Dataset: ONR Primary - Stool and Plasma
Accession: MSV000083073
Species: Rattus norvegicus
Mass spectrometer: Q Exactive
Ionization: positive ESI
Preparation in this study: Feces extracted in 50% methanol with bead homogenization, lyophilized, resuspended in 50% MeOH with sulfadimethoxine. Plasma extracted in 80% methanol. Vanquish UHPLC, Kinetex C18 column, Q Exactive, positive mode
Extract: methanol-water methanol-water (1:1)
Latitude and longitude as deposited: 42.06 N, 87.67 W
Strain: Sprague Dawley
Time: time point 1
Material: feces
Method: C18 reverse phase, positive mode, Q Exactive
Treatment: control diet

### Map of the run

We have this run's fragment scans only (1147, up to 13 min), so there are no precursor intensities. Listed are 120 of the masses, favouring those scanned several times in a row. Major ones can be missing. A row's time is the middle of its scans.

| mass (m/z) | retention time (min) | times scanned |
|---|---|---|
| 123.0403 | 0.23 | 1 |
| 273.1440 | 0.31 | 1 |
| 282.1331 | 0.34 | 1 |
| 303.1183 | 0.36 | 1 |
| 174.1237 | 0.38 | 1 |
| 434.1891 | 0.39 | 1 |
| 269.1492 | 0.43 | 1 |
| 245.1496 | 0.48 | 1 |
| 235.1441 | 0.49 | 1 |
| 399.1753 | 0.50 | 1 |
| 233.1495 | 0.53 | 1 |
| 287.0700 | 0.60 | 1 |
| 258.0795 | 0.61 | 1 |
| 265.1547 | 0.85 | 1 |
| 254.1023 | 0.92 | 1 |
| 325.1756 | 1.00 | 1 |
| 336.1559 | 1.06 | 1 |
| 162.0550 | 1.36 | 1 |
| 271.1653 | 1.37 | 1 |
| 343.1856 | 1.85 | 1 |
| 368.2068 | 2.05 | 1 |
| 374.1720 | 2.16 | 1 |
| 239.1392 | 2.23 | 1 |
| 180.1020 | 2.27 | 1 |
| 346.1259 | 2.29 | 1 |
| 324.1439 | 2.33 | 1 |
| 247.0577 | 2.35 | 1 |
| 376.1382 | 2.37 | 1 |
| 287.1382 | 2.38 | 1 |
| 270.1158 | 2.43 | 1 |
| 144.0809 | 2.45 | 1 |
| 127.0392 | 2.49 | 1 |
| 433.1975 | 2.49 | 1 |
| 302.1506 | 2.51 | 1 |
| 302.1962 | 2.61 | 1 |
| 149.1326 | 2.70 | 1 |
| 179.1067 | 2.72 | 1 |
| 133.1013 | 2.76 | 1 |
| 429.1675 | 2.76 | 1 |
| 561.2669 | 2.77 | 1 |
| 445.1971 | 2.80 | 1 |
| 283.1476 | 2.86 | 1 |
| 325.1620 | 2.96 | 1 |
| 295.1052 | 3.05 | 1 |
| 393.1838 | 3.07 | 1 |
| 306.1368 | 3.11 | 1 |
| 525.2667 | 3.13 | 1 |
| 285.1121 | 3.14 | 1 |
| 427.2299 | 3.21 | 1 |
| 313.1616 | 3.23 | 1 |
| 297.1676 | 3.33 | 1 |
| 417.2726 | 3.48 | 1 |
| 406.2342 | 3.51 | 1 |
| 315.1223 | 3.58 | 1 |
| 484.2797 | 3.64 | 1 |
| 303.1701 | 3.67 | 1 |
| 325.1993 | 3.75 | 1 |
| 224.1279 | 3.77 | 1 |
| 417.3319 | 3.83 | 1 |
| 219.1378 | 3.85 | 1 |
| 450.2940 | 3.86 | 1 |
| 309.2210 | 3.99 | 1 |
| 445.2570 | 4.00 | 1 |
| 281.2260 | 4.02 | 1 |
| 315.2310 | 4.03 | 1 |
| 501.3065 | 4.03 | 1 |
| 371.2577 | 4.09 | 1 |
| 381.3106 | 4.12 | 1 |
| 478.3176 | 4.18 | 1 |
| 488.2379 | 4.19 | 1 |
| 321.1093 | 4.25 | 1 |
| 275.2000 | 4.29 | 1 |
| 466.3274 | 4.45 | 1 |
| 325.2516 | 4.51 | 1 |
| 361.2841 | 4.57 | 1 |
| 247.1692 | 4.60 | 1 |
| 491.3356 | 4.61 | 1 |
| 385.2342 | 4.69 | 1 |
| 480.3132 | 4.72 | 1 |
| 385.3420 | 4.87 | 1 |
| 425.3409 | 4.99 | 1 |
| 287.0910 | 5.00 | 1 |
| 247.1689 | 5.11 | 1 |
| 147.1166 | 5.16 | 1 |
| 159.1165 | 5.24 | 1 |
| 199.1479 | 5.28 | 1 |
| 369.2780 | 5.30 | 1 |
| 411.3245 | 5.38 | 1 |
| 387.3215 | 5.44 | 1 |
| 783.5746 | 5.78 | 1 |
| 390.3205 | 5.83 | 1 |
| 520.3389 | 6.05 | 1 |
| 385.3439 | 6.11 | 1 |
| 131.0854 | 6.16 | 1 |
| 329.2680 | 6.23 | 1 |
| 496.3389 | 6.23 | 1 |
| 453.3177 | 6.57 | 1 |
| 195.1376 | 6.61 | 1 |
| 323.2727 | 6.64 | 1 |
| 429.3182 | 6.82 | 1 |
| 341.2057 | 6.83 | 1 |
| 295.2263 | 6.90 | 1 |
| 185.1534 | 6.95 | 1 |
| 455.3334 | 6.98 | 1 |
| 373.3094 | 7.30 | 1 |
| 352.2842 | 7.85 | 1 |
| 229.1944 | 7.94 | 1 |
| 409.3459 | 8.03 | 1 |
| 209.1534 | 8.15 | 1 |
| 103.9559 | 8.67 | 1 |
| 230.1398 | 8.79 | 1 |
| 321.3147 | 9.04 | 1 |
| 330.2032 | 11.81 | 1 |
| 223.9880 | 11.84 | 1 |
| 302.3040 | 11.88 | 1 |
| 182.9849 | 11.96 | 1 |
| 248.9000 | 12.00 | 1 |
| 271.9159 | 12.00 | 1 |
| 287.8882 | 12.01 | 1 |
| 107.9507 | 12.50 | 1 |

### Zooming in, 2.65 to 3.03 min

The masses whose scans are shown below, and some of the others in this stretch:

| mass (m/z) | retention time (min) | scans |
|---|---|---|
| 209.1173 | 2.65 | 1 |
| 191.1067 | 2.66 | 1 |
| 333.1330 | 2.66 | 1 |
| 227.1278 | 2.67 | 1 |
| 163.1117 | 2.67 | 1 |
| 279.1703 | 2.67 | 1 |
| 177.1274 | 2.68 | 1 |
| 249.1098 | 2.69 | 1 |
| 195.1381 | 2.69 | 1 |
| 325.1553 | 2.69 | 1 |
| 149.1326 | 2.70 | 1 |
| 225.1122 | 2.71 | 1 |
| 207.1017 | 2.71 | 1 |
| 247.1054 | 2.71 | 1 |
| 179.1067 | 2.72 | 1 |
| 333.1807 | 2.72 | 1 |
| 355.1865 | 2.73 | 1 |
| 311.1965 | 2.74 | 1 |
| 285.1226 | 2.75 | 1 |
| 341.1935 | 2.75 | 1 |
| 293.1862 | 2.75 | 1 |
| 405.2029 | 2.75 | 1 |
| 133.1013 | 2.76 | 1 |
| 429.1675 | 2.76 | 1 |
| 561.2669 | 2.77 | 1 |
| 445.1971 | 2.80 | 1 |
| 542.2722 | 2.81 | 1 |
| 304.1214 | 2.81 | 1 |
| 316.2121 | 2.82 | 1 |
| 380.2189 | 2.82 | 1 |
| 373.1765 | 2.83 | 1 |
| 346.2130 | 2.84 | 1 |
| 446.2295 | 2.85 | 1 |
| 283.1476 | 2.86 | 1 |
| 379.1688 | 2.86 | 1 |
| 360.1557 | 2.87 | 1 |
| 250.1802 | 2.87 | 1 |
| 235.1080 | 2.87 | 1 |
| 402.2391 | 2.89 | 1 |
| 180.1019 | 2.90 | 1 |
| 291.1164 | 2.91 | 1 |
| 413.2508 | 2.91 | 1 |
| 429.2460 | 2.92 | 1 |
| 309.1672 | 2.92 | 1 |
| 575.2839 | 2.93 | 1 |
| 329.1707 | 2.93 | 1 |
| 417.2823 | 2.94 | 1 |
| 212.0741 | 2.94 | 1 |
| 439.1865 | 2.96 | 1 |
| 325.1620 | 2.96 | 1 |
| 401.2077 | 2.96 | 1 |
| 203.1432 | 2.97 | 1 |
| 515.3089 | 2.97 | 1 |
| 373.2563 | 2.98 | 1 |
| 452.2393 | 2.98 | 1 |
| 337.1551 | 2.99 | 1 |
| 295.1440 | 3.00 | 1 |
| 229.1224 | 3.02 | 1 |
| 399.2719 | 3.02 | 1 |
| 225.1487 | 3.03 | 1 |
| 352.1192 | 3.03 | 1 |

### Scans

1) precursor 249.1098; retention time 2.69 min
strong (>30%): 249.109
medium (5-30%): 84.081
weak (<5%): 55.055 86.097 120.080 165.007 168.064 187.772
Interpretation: Small ions: 86.097 C5H12N+, 84.081 C5H10N+.

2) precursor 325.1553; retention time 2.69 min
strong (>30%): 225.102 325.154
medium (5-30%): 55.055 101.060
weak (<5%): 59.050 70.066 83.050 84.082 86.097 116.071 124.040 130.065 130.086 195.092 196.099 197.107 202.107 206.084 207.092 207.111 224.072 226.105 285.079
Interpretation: Candidate ion formulas, none certain: C16H22FN2O4+, score 0.76. The first would be C16H21FN2O4 as [M+H]+. If C16H22FN2O4+: assigned ions: 225.102 C14H13N2O+, 202.107 C9H16NO4+, 101.060 C5H9O2+, 84.082 C5H10N+, 83.050 C5H7O+, 59.050 C3H7O+, 55.055 C4H7+.

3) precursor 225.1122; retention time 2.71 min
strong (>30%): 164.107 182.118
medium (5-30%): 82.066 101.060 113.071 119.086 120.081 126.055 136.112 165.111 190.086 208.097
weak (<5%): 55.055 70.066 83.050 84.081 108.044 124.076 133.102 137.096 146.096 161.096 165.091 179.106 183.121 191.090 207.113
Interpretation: Tentative composition C12H17O4+. This ion alone may not settle the call. Some main peaks are unassigned, so the spectrum may be mixed.

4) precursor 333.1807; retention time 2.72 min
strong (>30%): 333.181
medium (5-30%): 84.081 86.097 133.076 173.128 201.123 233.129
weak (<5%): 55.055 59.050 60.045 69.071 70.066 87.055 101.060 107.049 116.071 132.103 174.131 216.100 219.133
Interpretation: Candidate ion formulas, none certain: C18H25N2O4+, score 0.82. The first would be C18H24N2O4 as [M+H]+. If C18H25N2O4+: assigned ions: 233.129 C13H17N2O2+, 219.133 C9H19N2O4+, 201.123 C9H17N2O3+, 173.128 C8H17N2O2+, 133.076 C8H9N2+, 132.103 C6H14NO2+, 116.071 C5H10NO2+, 107.049 C7H7O+, 101.060 C5H9O2+, 87.055 C3H7N2O+, 86.097 C5H12N+, 84.081 C5H10N+, 70.066 C4H8N+, 69.071 C5H9+, 60.045 C2H6NO+, 59.050 C3H7O+, 55.055 C4H7+.

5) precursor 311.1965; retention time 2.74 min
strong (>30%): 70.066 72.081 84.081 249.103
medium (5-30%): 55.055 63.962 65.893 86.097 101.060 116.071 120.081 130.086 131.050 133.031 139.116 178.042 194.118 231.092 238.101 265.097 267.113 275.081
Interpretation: Tentative composition C16H27N2O4+. The call may need more than this one scan. Estimated probability 0.58.
Peaks:
- 55.055 C4H7+
- 70.066 C4H8N+
- 72.081 C4H10N+
- 84.081 C5H10N+
- 86.097 C5H12N+
- 101.060 C5H9O2+
- 116.071 C5H10NO2+
- 120.081 C8H10N+
- 130.086 C6H12NO2+
- 131.050 C9H7O+
- 194.118 C11H16NO2+

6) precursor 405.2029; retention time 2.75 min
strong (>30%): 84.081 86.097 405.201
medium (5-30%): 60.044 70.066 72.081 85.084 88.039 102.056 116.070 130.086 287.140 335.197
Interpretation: Small ions: 130.086 C6H12NO2+, 116.070 C5H10NO2+, 102.056 C4H8NO2+, 88.039 C3H6NO2+, 60.044 C2H6NO+.

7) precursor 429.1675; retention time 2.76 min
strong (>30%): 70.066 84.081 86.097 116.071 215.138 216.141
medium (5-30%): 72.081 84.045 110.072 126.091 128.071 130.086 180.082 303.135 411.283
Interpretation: Small ions: 130.086 C6H12NO2+, 128.071 C6H10NO2+, 126.091 C7H12NO+, 116.071 C5H10NO2+, 86.097 C5H12N+, 84.081 C5H10N+.

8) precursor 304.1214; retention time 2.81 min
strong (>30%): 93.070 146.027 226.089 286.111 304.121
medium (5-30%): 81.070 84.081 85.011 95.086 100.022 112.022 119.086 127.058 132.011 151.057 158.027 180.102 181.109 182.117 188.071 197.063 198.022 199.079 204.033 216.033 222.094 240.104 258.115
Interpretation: C13H22NO5S+; most likely C13H21NO5S as [M+H]+. No structure assigned. Estimated probability 0.81. Class: Carboxylic acids and derivatives.
Peaks:
- 81.070 C6H9+
- 84.081 C5H10N+
- 85.011 C4H5S+
- 93.070 C7H9+
- 95.086 C7H11+
- 100.022 C4H6NS+
- 112.022 C5H6NS+
- 119.086 C9H11+
- 127.058 C7H11S+
- 132.011 C4H6NO2S+
- 146.027 C5H8NO2S+
- 151.057 C9H11S+
- 158.027 C6H8NO2S+
- 180.102 C10H14NO2+
- 181.109 C10H15NO2+•
- 182.117 C10H16NO2+
- 188.071 C11H10NO2+
- 197.063 C10H13O2S+
- 199.079 C10H15O2S+
- 204.033 C7H10NO4S+
- 216.033 C8H10NO4S+ loss of C5H12O
- 222.094 C12H16NOS+
- 226.089 C11H16NO2S+ loss of C2H6O3
- 286.111 C13H20NO4S+ loss of H2O
- 304.121 precursor

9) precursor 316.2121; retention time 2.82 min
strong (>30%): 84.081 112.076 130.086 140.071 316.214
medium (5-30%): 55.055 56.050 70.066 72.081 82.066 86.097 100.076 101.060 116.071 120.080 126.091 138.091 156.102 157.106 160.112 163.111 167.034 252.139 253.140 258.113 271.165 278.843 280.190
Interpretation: Tentative composition C16H30NO5+. This scan alone may not settle the call. Estimated probability 0.78.
Peaks:
- 55.055 C4H7+
- 56.050 C3H6N+
- 70.066 C4H8N+
- 72.081 C4H10N+
- 82.066 C5H8N+
- 84.081 C5H10N+
- 86.097 C5H12N+
- 100.076 C5H10NO+
- 101.060 C5H9O2+
- 112.076 C6H10NO+
- 116.071 C5H10NO2+
- 120.080 C8H10N+
- 126.091 C7H12NO+
- 130.086 C6H12NO2+
- 138.091 C8H12NO+
- 140.071 C7H10NO2+
- 156.102 C8H14NO2+
- 160.112 C11H14N+
- 163.111 C11H15O+
- 167.034 C8H7O4+
- 316.214 precursor

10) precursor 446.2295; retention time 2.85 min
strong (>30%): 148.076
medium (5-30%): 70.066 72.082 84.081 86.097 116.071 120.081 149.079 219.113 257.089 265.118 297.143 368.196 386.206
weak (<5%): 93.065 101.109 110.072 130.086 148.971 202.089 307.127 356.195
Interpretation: Small ions: 120.081 C8H10N+, 116.071 C5H10NO2+, 86.097 C5H12N+, 84.081 C5H10N+.

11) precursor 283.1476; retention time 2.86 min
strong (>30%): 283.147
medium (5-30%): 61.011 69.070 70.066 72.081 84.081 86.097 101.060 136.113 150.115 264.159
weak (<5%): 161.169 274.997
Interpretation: Small ions: 101.060 C5H9O2+, 86.097 C5H12N+, 84.081 C5H10N+, 72.081 C4H10N+, 69.070 C5H9+.

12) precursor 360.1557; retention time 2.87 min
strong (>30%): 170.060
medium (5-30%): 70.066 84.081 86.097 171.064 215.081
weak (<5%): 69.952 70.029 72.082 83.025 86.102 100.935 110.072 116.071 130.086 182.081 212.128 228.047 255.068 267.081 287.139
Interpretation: Candidate ion formulas, none certain: C18H22N3O5+, score 0.11. Small ions: 84.081 C5H10N+.

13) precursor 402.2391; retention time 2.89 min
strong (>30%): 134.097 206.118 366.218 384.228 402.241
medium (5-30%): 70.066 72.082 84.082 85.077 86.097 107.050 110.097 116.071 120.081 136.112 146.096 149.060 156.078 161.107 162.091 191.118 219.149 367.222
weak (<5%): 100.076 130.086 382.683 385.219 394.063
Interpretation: Candidate ion formulas, none certain: C22H32N3O4+, score 0.54. The first would be C22H31N3O4 as [M+H]+. If C22H32N3O4+: fragment formulas: 384.228 C22H30N3O3+, 366.218 C22H28N3O2+, 219.149 C13H19N2O+, 206.118 C12H16NO2+, 191.118 C11H15N2O+, 162.091 C10H12NO+, 161.107 C10H13N2+, 156.078 C6H10N3O2+, 149.060 C9H9O2+, 146.096 C10H12N+, 136.112 C9H14N+, 134.097 C9H12N+, 130.086 C6H12NO2+, 120.081 C8H10N+, 116.071 C5H10NO2+, 110.097 C7H12N+, 107.050 C7H7O+, 100.076 C5H10NO+, 86.097 C5H12N+, 85.077 C4H9N2+, 84.082 C5H10N+, 72.082 C4H10N+, 70.066 C4H8N+. Mass differences fit 2 H2O to 366.218.

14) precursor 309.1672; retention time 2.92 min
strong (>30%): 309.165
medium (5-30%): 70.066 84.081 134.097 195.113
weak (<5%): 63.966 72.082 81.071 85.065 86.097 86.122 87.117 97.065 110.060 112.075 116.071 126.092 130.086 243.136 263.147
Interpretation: Small ions: 134.097 C9H12N+, 130.086 C6H12NO2+, 126.092 C7H12NO+, 116.071 C5H10NO2+, 110.060 C6H8NO+, 97.065 C6H9O+, 87.117 C6H15+, 86.097 C5H12N+, 85.065 C5H9O+, 84.081 C5H10N+, 81.071 C6H9+.

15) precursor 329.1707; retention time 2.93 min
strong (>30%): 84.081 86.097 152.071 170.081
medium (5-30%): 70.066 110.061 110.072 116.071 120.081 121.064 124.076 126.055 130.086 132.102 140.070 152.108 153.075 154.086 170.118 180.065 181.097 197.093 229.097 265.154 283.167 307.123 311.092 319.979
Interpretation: C15H25N2O6+; most likely C15H24N2O6 as [M+H]+. No structure assigned. Estimated probability 0.85. Class: Carboxylic acids and derivatives.
Peaks:
- 70.066 C4H8N+
- 84.081 C5H10N+
- 86.097 C5H12N+
- 110.061 C6H8NO+
- 116.071 C5H10NO2+
- 120.081 C8H10N+
- 121.064 C8H9O+
- 124.076 C7H10NO+
- 126.055 C6H8NO2+
- 130.086 C6H12NO2+
- 132.102 C6H14NO2+
- 140.070 C7H10NO2+
- 152.071 C8H10NO2+
- 152.108 C9H14NO+
- 154.086 C8H12NO2+
- 170.081 C8H12NO3+
- 170.118 C9H16NO2+
- 180.065 C9H10NO3+
- 181.097 C9H13N2O2+
- 197.093 C9H13N2O3+
- 229.097 C13H13N2O2+

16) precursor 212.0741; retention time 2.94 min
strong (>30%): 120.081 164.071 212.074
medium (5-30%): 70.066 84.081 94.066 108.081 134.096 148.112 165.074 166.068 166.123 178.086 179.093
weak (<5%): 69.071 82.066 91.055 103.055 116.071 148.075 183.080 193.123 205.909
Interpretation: Tentative composition C10H14NO2S+. Estimated probability 0.61.
Ranked candidates for C10H13NO2S [M+H]+:
- 2-anilino-4-sulfanylbutanoic acid, O=C(O)C(CCS)Nc1ccccc1 (0.27)
- 3-phenyl-2-(sulfanylmethylamino)propanoic acid, O=C(O)C(Cc1ccccc1)NCS (0.17)
- something else (0.56)
Peaks:
- 69.071 C5H9+
- 70.066 C4H8N+
- 82.066 C5H8N+
- 84.081 C5H10N+
- 94.066 C6H8N+
- 103.055 C8H7+
- 108.081 C7H10N+
- 116.071 C5H10NO2+ loss of C5H4S
- 120.081 C8H10N+ loss of C2H4O2S
- 134.096 C9H12N+ loss of CH2O2S
- 148.112 C10H14N+ loss of O2S
- 164.071 C9H10NO2+ loss of CH4S
- 166.068 C9H12NS+ loss of CH2O2
- 178.086 C10H12NO2+ loss of H2S
- 212.074 precursor

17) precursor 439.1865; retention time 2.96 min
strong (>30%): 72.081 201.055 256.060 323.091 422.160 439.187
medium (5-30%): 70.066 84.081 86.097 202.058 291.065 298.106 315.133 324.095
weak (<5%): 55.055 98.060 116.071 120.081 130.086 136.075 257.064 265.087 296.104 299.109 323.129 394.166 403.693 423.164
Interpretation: C24H27N2O6+; most likely C24H26N2O6 as [M+H]+. No structure assigned. Estimated probability 0.86.
Peaks:
- 70.066 C4H8N+
- 72.081 C4H10N+
- 84.081 C5H10N+
- 86.097 C5H12N+
- 116.071 C5H10NO2+
- 201.055 C12H9O3+
- 256.060 C14H10NO4+
- 291.065 C18H11O4+
- 323.091 C19H15O5+
- 394.166 C23H24NO5+ loss of CH3NO
- 422.160 C24H24NO6+ loss of NH3
- 439.187 precursor

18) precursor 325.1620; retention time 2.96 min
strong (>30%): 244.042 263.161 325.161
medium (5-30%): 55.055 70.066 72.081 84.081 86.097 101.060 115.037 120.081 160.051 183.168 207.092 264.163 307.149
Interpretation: Small ions: 120.081 C8H10N+, 101.060 C5H9O2+, 86.097 C5H12N+, 84.081 C5H10N+.

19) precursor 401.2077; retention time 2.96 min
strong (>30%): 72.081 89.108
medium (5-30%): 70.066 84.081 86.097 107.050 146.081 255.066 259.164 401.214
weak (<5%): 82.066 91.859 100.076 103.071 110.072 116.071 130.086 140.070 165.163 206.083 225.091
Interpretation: C22H29N2O5+; most likely C22H28N2O5 as [M+H]+. No structure assigned. This scan alone may not settle the call. Estimated probability 0.76.
Ranked candidates for C22H28N2O5 [M+H]+:
- O=C(CCc1ccc(O)cc1)NCCCCNC(=O)CCc1ccc(O)c(O)c1 (in silico) (0.16)
- something else (0.84)
Peaks:
- 70.066 C4H8N+
- 72.081 C4H10N+
- 84.081 C5H10N+
- 86.097 C5H12N+
- 89.108 C4H13N2+
- 100.076 C5H10NO+
- 107.050 C7H7O+
- 116.071 C5H10NO2+
- 130.086 C6H12NO2+
- 146.081 C6H12NO3+
- 225.091 C15H13O2+
- 255.066 C15H11O4+

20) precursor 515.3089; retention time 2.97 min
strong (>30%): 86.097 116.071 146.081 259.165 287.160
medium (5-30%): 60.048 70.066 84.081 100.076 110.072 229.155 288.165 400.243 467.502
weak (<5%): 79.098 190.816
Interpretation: Small ions: 146.081 C6H12NO3+, 116.071 C5H10NO2+, 100.076 C5H10NO+, 86.097 C5H12N+, 84.081 C5H10N+.

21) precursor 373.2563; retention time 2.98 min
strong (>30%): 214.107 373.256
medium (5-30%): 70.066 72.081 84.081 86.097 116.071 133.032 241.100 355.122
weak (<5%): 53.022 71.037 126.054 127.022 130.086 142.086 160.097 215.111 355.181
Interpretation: Small ions: 160.097 C7H14NO3+, 142.086 C7H12NO2+, 130.086 C6H12NO2+, 116.071 C5H10NO2+, 86.097 C5H12N+, 84.081 C5H10N+, 72.081 C4H10N+.

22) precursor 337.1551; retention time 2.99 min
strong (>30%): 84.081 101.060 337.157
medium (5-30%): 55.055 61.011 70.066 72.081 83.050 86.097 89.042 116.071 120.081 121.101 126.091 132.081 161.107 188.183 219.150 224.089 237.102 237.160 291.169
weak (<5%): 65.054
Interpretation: Small ions: 161.107 C10H13N2+, 132.081 C9H10N+, 126.091 C7H12NO+, 121.101 C9H13+, 120.081 C8H10N+, 116.071 C5H10NO2+, 101.060 C5H9O2+, 86.097 C5H12N+, 84.081 C5H10N+, 83.050 C5H7O+.

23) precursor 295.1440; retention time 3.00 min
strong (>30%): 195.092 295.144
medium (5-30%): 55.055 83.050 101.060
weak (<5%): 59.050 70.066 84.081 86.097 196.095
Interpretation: [M+H]+ of C18H18N2O2; best candidate, uncertain: 5-(2-phenylbenzimidazol-1-yl)pentanoic acid, O=C(O)CCCCn1c(-c2ccccc2)nc2ccccc21. Estimated probability 0.62.
Ranked candidates for C18H18N2O2 [M+H]+:
- 5-(2-phenylbenzimidazol-1-yl)pentanoic acid, O=C(O)CCCCn1c(-c2ccccc2)nc2ccccc21 (0.62)
- 5-(acridin-9-ylamino)pentanoic acid, O=C(O)CCCCNc1c2ccccc2nc2ccccc12 (0.03)
- something else (0.35)
Peaks:
- 55.055 C4H7+
- 83.050 C5H7O+
- 101.060 C5H9O2+
- 195.092 C13H11N2+
- 295.144 precursor

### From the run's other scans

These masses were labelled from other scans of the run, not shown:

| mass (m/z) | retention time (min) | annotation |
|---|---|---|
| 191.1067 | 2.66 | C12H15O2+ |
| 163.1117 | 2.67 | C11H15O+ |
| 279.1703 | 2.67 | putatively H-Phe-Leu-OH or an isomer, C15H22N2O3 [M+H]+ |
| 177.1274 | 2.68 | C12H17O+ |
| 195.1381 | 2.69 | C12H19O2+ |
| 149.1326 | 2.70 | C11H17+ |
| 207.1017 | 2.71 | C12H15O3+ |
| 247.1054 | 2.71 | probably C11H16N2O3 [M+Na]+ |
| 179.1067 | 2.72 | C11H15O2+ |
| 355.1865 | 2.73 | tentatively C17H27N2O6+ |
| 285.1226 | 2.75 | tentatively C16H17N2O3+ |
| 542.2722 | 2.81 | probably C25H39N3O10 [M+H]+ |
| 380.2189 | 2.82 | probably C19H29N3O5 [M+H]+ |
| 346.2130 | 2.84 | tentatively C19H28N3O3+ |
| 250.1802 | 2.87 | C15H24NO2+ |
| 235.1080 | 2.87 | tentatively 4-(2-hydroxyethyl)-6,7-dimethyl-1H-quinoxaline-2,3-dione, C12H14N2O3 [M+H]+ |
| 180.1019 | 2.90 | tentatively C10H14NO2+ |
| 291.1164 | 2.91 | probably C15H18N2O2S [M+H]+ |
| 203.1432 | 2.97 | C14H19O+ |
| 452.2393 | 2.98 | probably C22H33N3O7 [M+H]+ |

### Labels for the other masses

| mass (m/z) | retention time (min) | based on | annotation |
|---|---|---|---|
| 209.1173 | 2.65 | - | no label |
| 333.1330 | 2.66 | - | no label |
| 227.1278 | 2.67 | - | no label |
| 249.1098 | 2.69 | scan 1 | no label |
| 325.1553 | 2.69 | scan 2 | no label |
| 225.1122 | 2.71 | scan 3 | tentatively C12H17O4+ (the spectrum may be mixed) |
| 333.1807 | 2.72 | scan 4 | no label |
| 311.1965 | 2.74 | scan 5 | tentatively C16H27N2O4+ |
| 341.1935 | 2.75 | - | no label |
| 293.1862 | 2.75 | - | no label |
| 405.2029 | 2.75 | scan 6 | no label |
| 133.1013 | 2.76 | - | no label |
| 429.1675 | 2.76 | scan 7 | no label |
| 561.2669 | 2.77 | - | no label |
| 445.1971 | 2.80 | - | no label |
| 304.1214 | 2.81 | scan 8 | probably C13H21NO5S [M+H]+ |
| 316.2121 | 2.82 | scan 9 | tentatively C16H30NO5+ |
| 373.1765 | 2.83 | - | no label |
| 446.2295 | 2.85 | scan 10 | no label |
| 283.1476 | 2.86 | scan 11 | no label |
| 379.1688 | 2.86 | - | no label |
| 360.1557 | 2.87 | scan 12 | no label |
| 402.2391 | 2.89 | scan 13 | no label |
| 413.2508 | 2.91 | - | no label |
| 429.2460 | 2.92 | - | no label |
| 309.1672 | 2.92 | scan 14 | no label |
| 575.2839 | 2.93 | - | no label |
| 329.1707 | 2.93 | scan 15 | probably C15H24N2O6 [M+H]+ |
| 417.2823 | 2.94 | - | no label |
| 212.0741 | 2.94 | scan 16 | tentatively C10H14NO2S+ |
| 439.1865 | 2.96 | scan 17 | probably C24H26N2O6 [M+H]+ |
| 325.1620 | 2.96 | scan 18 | no label |
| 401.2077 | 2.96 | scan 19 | probably C22H28N2O5 [M+H]+ |
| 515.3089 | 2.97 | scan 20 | no label |
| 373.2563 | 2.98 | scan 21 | no label |
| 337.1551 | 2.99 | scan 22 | no label |
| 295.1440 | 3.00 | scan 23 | tentatively 5-(2-phenylbenzimidazol-1-yl)pentanoic acid, C18H18N2O2 [M+H]+ |
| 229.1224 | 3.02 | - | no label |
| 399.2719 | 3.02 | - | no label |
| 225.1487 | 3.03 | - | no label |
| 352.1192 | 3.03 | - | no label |